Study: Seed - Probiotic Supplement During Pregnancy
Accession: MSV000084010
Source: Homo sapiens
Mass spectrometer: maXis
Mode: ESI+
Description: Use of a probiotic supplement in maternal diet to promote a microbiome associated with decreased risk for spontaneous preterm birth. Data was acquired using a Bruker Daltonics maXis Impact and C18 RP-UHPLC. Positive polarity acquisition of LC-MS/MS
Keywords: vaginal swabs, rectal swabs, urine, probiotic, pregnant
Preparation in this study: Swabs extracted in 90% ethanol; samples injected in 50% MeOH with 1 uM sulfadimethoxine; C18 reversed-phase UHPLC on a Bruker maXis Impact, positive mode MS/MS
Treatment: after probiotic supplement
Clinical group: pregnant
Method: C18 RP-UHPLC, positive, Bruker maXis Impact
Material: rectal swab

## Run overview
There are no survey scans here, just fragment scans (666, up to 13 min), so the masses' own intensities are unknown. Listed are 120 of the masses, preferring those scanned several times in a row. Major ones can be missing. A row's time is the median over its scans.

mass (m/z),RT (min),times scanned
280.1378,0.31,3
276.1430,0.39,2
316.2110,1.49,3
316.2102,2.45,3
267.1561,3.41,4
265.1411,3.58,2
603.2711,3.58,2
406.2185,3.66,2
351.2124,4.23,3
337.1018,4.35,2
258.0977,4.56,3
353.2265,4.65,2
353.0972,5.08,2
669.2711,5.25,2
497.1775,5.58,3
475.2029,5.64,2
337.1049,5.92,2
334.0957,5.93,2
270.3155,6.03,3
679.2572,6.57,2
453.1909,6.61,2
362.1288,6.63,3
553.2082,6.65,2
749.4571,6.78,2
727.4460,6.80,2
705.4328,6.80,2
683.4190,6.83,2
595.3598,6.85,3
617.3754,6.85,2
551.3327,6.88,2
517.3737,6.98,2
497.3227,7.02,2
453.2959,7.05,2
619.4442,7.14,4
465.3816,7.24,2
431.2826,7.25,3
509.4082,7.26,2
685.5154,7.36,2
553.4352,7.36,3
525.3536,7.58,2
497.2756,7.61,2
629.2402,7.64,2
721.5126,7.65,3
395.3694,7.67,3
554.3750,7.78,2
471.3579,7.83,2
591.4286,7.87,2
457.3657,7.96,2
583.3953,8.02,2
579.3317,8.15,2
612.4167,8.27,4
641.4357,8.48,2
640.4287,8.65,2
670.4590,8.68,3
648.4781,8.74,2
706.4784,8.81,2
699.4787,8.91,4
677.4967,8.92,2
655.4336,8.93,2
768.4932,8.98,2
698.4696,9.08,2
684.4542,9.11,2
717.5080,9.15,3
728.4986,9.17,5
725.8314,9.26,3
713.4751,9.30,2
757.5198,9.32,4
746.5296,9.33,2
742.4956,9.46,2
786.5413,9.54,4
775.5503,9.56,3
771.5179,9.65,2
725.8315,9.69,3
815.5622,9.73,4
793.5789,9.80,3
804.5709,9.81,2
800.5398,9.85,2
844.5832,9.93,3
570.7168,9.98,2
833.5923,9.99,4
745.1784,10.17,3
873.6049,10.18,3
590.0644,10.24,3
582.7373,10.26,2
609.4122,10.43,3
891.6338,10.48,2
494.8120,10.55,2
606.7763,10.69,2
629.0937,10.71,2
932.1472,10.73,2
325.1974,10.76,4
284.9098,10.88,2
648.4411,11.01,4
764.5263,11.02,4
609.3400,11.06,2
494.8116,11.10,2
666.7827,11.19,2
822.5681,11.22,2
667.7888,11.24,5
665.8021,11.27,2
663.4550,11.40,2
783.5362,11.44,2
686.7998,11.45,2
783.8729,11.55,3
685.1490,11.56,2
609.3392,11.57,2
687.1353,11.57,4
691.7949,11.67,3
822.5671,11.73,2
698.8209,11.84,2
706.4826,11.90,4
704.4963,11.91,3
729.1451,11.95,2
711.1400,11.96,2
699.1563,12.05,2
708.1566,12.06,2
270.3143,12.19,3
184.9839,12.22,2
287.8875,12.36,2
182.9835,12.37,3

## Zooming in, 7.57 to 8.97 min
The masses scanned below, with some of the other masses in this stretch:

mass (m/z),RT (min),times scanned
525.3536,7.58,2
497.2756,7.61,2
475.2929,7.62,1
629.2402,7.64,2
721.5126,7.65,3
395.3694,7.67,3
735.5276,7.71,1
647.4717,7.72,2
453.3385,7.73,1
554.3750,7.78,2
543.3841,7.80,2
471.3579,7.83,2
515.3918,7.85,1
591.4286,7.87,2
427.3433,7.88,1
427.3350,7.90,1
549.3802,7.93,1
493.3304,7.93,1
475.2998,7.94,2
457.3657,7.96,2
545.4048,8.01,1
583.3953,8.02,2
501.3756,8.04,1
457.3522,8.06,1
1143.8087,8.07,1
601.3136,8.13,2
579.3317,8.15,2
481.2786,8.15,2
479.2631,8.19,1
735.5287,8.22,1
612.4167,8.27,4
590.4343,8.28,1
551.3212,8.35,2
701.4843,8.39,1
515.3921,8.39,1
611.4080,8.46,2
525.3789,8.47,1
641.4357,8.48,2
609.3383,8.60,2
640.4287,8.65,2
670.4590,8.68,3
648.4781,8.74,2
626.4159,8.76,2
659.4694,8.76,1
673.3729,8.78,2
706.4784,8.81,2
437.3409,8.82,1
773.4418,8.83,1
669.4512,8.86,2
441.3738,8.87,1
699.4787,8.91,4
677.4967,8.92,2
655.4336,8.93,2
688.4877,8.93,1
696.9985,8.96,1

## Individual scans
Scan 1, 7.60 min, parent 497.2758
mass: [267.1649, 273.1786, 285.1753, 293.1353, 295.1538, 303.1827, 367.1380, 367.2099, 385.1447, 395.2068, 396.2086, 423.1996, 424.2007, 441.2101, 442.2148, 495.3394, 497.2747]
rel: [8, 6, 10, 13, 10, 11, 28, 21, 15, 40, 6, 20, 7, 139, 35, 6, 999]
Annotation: Best ion formula, uncertain: C28H43NaO4P+. This ion alone may not settle the call.

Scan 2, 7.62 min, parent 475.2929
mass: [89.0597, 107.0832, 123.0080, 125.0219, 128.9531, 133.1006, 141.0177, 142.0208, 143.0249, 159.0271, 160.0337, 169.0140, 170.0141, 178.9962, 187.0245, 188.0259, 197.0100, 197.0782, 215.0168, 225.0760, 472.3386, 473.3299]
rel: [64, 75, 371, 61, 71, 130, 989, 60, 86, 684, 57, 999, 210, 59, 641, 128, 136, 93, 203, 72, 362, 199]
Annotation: C24H43O9+; most likely C24H42O9 as [M+H]+. No structure assigned. Class: Carboxylic acids and derivatives.
Possible structures for C24H42O9 [M+H]+ (probability):
12% CCCCOC(=O)CC(C(=O)OCCCC)C(C(=O)OCCCC)C(O)C(=O)OCCCC (in silico)
88% other
Peaks:
225.0760 C11H13O5+
215.0168 C8H7O7+
197.0100 C8H5O6+
187.0245 C7H7O6+
169.0140 C7H5O5+
141.0177 C6H5O4+
133.1006 C10H13+
125.0219 C6H5O3+
89.0597 C4H9O2+

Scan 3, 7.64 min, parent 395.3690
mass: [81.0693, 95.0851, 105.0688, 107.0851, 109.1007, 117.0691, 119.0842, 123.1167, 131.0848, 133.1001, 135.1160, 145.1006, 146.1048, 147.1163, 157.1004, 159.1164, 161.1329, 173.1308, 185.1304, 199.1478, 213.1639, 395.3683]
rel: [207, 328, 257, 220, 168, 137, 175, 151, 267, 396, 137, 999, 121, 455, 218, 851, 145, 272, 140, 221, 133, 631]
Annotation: Best ion formula, uncertain: C29H47+.
Possible structures (probability):
19% Ikshusterol, CCC(CCC(C)C1CCC2C3C(O)C=C4CC(O)CCC4(C)C3CCC12C)C(C)C as [M+H-2H2O]+
4% Stigmast-4-ene-3,6-diol, CCC(CCC(C)C1CCC2C3CC(O)C4=CC(O)CCC4(C)C3CCC12C)C(C)C as [M+H-2H2O]+
4% CCC(CCC(C)C1CCC2C3C=CC4=CC=CCC4(C)C3CCC12C)C(C)C as [M+H]+
73% other
Peaks:
395.3683 C29H47+ (precursor)
213.1639 C16H21+
199.1478 C15H19+
173.1308 C13H17+
161.1329 C12H17+
159.1164 C12H15+
157.1004 C12H13+
147.1163 C11H15+
145.1006 C11H13+
135.1160 C10H15+
133.1001 C10H13+
131.0848 C10H11+
123.1167 C9H15+
119.0842 C9H11+
117.0691 C9H9+
109.1007 C8H13+
107.0851 C8H11+
105.0688 C8H9+
95.0851 C7H11+
81.0693 C6H9+

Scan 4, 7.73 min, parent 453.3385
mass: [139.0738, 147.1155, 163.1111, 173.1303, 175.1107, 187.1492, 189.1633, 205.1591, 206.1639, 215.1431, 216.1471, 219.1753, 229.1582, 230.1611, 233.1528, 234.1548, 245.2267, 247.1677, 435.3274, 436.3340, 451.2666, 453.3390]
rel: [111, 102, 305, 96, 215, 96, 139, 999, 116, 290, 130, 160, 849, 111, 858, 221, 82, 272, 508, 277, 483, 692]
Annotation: Ion formula C30H45O3+; adduct and structure open. A better scan would help confirm this.
Peaks:
453.3390 C30H45O3+ (precursor)
435.3274 C30H43O2+
247.1677 C16H23O2+
245.2267 C18H29+
233.1528 C15H21O2+
229.1582 C16H21O+
219.1753 C15H23O+
215.1431 C15H19O+
205.1591 C14H21O+
189.1633 C14H21+
187.1492 C14H19+
175.1107 C12H15O+
163.1111 C11H15O+
147.1155 C11H15+
139.0738 C8H11O2+

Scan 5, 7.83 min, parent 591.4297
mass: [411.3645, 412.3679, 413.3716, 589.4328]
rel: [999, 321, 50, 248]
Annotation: C35H59O7+; most likely C35H58O7 as [M+H]+. No structure assigned.
Possible structures for C35H58O7 [M+H]+ (probability):
47% CCC(CCC(C)C1CCC2C3C(=O)C=C4CC(OC5OC(CO)C(O)C(O)C5O)CCC4(C)C3CCC12C)C(C)C
53% other
Peaks:
411.3645 C29H47O+

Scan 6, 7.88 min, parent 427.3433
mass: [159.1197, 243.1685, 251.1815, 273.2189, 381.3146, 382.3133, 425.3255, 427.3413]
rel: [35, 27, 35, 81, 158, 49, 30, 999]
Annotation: Tentative formulas, best first: C26H43N4O+, score 0.12. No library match.

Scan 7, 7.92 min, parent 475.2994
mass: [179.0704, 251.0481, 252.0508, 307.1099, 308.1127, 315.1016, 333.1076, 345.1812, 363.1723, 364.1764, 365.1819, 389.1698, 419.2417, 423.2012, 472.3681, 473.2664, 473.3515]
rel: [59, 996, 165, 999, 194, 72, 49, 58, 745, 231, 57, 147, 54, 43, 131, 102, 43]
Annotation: C28H44O4P+; most likely C28H43O4P as [M+H]+. No structure assigned. Class: Organic phosphoric acids and derivatives.
Peaks:
363.1723 C20H28O4P+
307.1099 C16H20O4P+

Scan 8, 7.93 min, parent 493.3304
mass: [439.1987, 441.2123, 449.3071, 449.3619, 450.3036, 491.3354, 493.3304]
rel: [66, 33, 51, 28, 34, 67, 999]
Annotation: Best ion formula, uncertain: C30H46NaO4+. This ion alone may not settle the call.

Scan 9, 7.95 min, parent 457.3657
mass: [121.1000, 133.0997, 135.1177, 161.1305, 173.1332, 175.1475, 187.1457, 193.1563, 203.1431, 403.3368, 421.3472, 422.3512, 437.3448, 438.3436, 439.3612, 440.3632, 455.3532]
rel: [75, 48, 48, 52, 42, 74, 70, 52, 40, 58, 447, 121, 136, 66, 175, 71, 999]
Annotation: Best ion formula, uncertain: C30H49O3+. A better scan would help confirm this.

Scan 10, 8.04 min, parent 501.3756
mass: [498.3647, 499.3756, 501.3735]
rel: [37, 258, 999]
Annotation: Best ion formula, uncertain: C28H53O7+. This ion alone may not settle the call.

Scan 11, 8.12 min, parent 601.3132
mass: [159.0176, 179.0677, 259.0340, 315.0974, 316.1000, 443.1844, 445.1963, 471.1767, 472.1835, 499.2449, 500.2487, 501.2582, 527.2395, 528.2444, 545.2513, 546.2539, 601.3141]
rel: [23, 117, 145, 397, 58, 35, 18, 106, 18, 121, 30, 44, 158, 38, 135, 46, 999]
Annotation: C28H51NaO10P+; most likely C28H51O10P as [M+Na]+. No structure assigned. A better scan would help confirm this.
Peaks:
601.3141 C28H51NaO10P+ (precursor)
545.2513 C24H43NaO10P+
527.2395 C24H41NaO9P+
471.1767 C20H33NaO9P+
179.0677 C8H12NaO3+
159.0176 C4H9NaO3P+

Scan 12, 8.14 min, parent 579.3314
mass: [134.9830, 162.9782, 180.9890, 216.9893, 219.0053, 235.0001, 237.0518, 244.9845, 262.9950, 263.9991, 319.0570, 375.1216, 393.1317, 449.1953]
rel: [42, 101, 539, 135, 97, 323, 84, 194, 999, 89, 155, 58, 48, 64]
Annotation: Elutes with scan 11, and the two masses fit one molecule, C28H51O10P, as [M+Na]+ there and [M+H]+ here. That would make the ion C28H52O10P+.
Possible structures for C28H51O10P [M+H]+ (probability):
10% CCCCOC(=O)CC(C(=O)OCCCC)P(=O)(OCCCC)C(CC(=O)OCCCC)C(=O)OCCCC (in silico)
90% other
Peaks:
449.1953 C20H34O9P+
393.1317 C16H26O9P+
244.9845 C8H6O7P+
237.0518 C8H14O6P+
235.0001 C7H8O7P+
219.0053 C7H8O6P+
216.9893 C7H6O6P+
180.9890 C4H6O6P+
162.9782 C4H4O5P+
134.9830 C3H4O4P+

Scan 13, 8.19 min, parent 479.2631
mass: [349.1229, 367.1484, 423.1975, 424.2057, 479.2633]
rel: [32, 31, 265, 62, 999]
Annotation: C24H40NaO8+; most likely C24H40O8 as [M+Na]+. No structure assigned. A better scan would help confirm this.
Possible structures for C24H40O8 [M+Na]+ (probability):
34% CC(C)(C)OC(=O)CCOCCOCCOCCOCCOCCOCc1ccccc1
66% other
Peaks:
479.2633 C24H40NaO8+ (precursor)
423.1975 C20H32NaO8+
349.1229 C16H22NaO7+

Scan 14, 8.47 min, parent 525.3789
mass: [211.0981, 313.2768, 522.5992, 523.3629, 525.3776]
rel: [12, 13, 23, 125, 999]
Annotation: Ion formula C28H54NaO7+; adduct and structure open. A better scan would help confirm this.

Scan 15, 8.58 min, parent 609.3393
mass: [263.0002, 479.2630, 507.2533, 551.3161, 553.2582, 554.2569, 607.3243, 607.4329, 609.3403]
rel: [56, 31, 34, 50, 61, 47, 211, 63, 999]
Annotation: Likely siloxane background ion. A better scan would help confirm this.

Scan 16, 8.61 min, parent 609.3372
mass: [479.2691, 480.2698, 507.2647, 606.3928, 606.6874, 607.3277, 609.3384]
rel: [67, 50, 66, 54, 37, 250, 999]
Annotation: Likely siloxane background ion. A better scan would help confirm this.

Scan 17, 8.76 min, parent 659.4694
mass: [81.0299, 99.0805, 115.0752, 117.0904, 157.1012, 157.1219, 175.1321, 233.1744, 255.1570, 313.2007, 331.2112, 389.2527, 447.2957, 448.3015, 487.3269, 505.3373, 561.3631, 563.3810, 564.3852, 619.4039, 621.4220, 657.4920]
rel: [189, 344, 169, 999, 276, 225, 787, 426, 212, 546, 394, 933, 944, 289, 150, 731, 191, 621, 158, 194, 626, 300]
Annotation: Tentative formulas, best first: C36H67O10+, score 0.09. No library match.

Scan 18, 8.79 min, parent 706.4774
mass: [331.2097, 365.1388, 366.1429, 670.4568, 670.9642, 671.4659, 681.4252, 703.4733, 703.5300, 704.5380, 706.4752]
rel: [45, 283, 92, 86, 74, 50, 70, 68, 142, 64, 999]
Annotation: Best ion formula, uncertain: C40H69NO7P+. A better scan would help confirm this.

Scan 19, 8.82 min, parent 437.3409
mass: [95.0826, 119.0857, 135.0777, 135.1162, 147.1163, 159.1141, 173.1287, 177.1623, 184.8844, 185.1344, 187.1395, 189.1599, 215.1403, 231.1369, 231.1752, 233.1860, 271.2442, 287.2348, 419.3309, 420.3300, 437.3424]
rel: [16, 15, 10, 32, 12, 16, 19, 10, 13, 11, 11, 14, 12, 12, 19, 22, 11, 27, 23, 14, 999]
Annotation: Best ion formula, uncertain: C30H45O2+.
Peaks:
437.3424 C30H45O2+ (precursor)
419.3309 C30H43O+
287.2348 C20H31O+
271.2442 C20H31+
231.1752 C16H23O+
231.1369 C15H19O2+
185.1344 C14H17+
177.1623 C13H21+
147.1163 C11H15+
135.1162 C10H15+
119.0857 C9H11+

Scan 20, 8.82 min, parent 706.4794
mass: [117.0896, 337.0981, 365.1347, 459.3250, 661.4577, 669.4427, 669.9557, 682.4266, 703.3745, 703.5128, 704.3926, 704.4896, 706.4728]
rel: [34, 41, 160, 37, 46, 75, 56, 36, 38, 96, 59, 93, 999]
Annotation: Best ion formula, uncertain: C40H69NO7P+. A better scan would help confirm this.

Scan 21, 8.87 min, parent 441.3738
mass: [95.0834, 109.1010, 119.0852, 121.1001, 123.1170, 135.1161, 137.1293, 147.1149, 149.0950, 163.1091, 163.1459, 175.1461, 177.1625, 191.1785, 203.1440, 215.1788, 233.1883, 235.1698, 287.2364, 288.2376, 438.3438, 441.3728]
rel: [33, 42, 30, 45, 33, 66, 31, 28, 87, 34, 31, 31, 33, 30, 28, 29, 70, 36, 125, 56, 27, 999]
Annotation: Tentatively 11-oxo-alpha-amyrin, CC1CCC2(C)CCC3(C)C(=CC(=O)C4C5(C)CCC(O)C(C)(C)C5CCC43C)C2C1C (C30H48O2, [M+H]+). Class: Prenol lipids.
Possible structures for C30H48O2 [M+H]+ (probability):
70% 11-oxo-alpha-amyrin, CC1CCC2(C)CCC3(C)C(=CC(=O)C4C5(C)CCC(O)C(C)(C)C5CCC43C)C2C1C
16% 11-oxo-beta-amyrin, CC1(C)CCC2(C)CCC3(C)C(=CC(=O)C4C5(C)CCC(O)C(C)(C)C5CCC43C)C2C1
14% other
Peaks:
441.3728 C30H49O2+ (precursor)
287.2364 C20H31O+
235.1698 C15H23O2+
233.1883 C16H25O+
215.1788 C16H23+
203.1440 C14H19O+
191.1785 C14H23+
177.1625 C13H21+
149.0950 C10H13O+
135.1161 C10H15+
123.1170 C9H15+
121.1001 C9H13+
119.0852 C9H11+
109.1010 C8H13+

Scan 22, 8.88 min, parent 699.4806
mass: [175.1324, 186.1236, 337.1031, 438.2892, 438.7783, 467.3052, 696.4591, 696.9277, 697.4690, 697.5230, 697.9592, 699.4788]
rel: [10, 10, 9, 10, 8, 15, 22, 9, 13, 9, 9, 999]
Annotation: Best ion formula, uncertain: C40H68NaO8+. A better scan would help confirm this.

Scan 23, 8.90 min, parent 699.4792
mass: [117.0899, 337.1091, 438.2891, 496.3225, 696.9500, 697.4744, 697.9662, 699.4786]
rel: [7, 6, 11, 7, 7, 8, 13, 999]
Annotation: Best ion formula, uncertain: C40H68NaO8+. A better scan would help confirm this.

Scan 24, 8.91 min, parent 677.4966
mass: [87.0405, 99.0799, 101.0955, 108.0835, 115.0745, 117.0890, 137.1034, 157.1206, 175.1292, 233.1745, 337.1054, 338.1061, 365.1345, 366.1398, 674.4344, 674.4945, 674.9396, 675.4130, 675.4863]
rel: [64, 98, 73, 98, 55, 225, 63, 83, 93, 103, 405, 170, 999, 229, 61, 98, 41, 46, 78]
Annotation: Best ion formula, uncertain: C40H69O8+. This ion alone may not settle the call.

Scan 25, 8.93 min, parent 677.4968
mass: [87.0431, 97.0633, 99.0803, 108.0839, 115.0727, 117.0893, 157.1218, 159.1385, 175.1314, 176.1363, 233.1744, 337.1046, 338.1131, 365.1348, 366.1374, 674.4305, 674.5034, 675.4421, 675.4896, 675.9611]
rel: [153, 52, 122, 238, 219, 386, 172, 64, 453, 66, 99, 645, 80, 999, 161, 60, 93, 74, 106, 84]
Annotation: Best ion formula, uncertain: C40H69O8+. This ion alone may not settle the call.

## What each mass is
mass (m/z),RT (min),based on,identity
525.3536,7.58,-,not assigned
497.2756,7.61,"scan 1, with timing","tentatively C28H43NaO4P+, though it may just be [M+Na]+ of the molecule that gives 475.2929 (C24H42O9)"
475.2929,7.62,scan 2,probably C24H42O9 [M+H]+
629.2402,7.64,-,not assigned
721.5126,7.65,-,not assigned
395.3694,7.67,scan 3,tentatively C29H47+
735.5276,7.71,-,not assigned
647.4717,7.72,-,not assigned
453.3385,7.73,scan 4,probably C30H45O3+
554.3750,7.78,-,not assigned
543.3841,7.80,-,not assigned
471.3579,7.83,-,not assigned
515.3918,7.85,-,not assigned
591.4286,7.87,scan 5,probably C35H58O7 [M+H]+
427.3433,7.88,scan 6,not assigned
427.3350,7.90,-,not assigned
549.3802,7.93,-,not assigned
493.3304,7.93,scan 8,tentatively C30H46NaO4+
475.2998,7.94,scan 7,probably C28H43O4P [M+H]+
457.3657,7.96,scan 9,tentatively C30H49O3+
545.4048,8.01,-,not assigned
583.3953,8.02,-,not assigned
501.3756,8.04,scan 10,tentatively C28H53O7+
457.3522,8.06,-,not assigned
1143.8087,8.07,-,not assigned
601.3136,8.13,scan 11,probably C28H51O10P [M+Na]+
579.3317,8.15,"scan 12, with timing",probably [M+H]+ of the molecule that gives 601.3136 (C28H51O10P)
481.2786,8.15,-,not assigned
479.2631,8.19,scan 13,probably C24H40O8 [M+Na]+
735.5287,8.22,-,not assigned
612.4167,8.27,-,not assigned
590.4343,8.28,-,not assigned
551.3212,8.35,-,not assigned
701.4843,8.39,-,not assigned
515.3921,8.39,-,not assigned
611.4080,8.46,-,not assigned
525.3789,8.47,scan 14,probably C28H54NaO7+
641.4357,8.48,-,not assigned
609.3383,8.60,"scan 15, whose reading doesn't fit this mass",not assigned
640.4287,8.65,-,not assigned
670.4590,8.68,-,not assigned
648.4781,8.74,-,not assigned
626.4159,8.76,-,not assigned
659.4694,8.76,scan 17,not assigned
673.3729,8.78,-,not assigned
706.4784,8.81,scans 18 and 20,tentatively C40H69NO7P+
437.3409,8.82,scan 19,tentatively C30H45O2+
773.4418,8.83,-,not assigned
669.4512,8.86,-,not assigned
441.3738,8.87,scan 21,"tentatively 11-oxo-alpha-amyrin, C30H48O2 [M+H]+"
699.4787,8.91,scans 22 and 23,tentatively C40H68NaO8+
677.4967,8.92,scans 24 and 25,tentatively C40H69O8+
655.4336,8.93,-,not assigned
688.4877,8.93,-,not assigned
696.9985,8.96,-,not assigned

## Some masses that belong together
- At 8.13 min, 2 masses probably come from one molecule, C28H51O10P: 601.3136 [M+Na]+ and 579.3317 [M+H]+.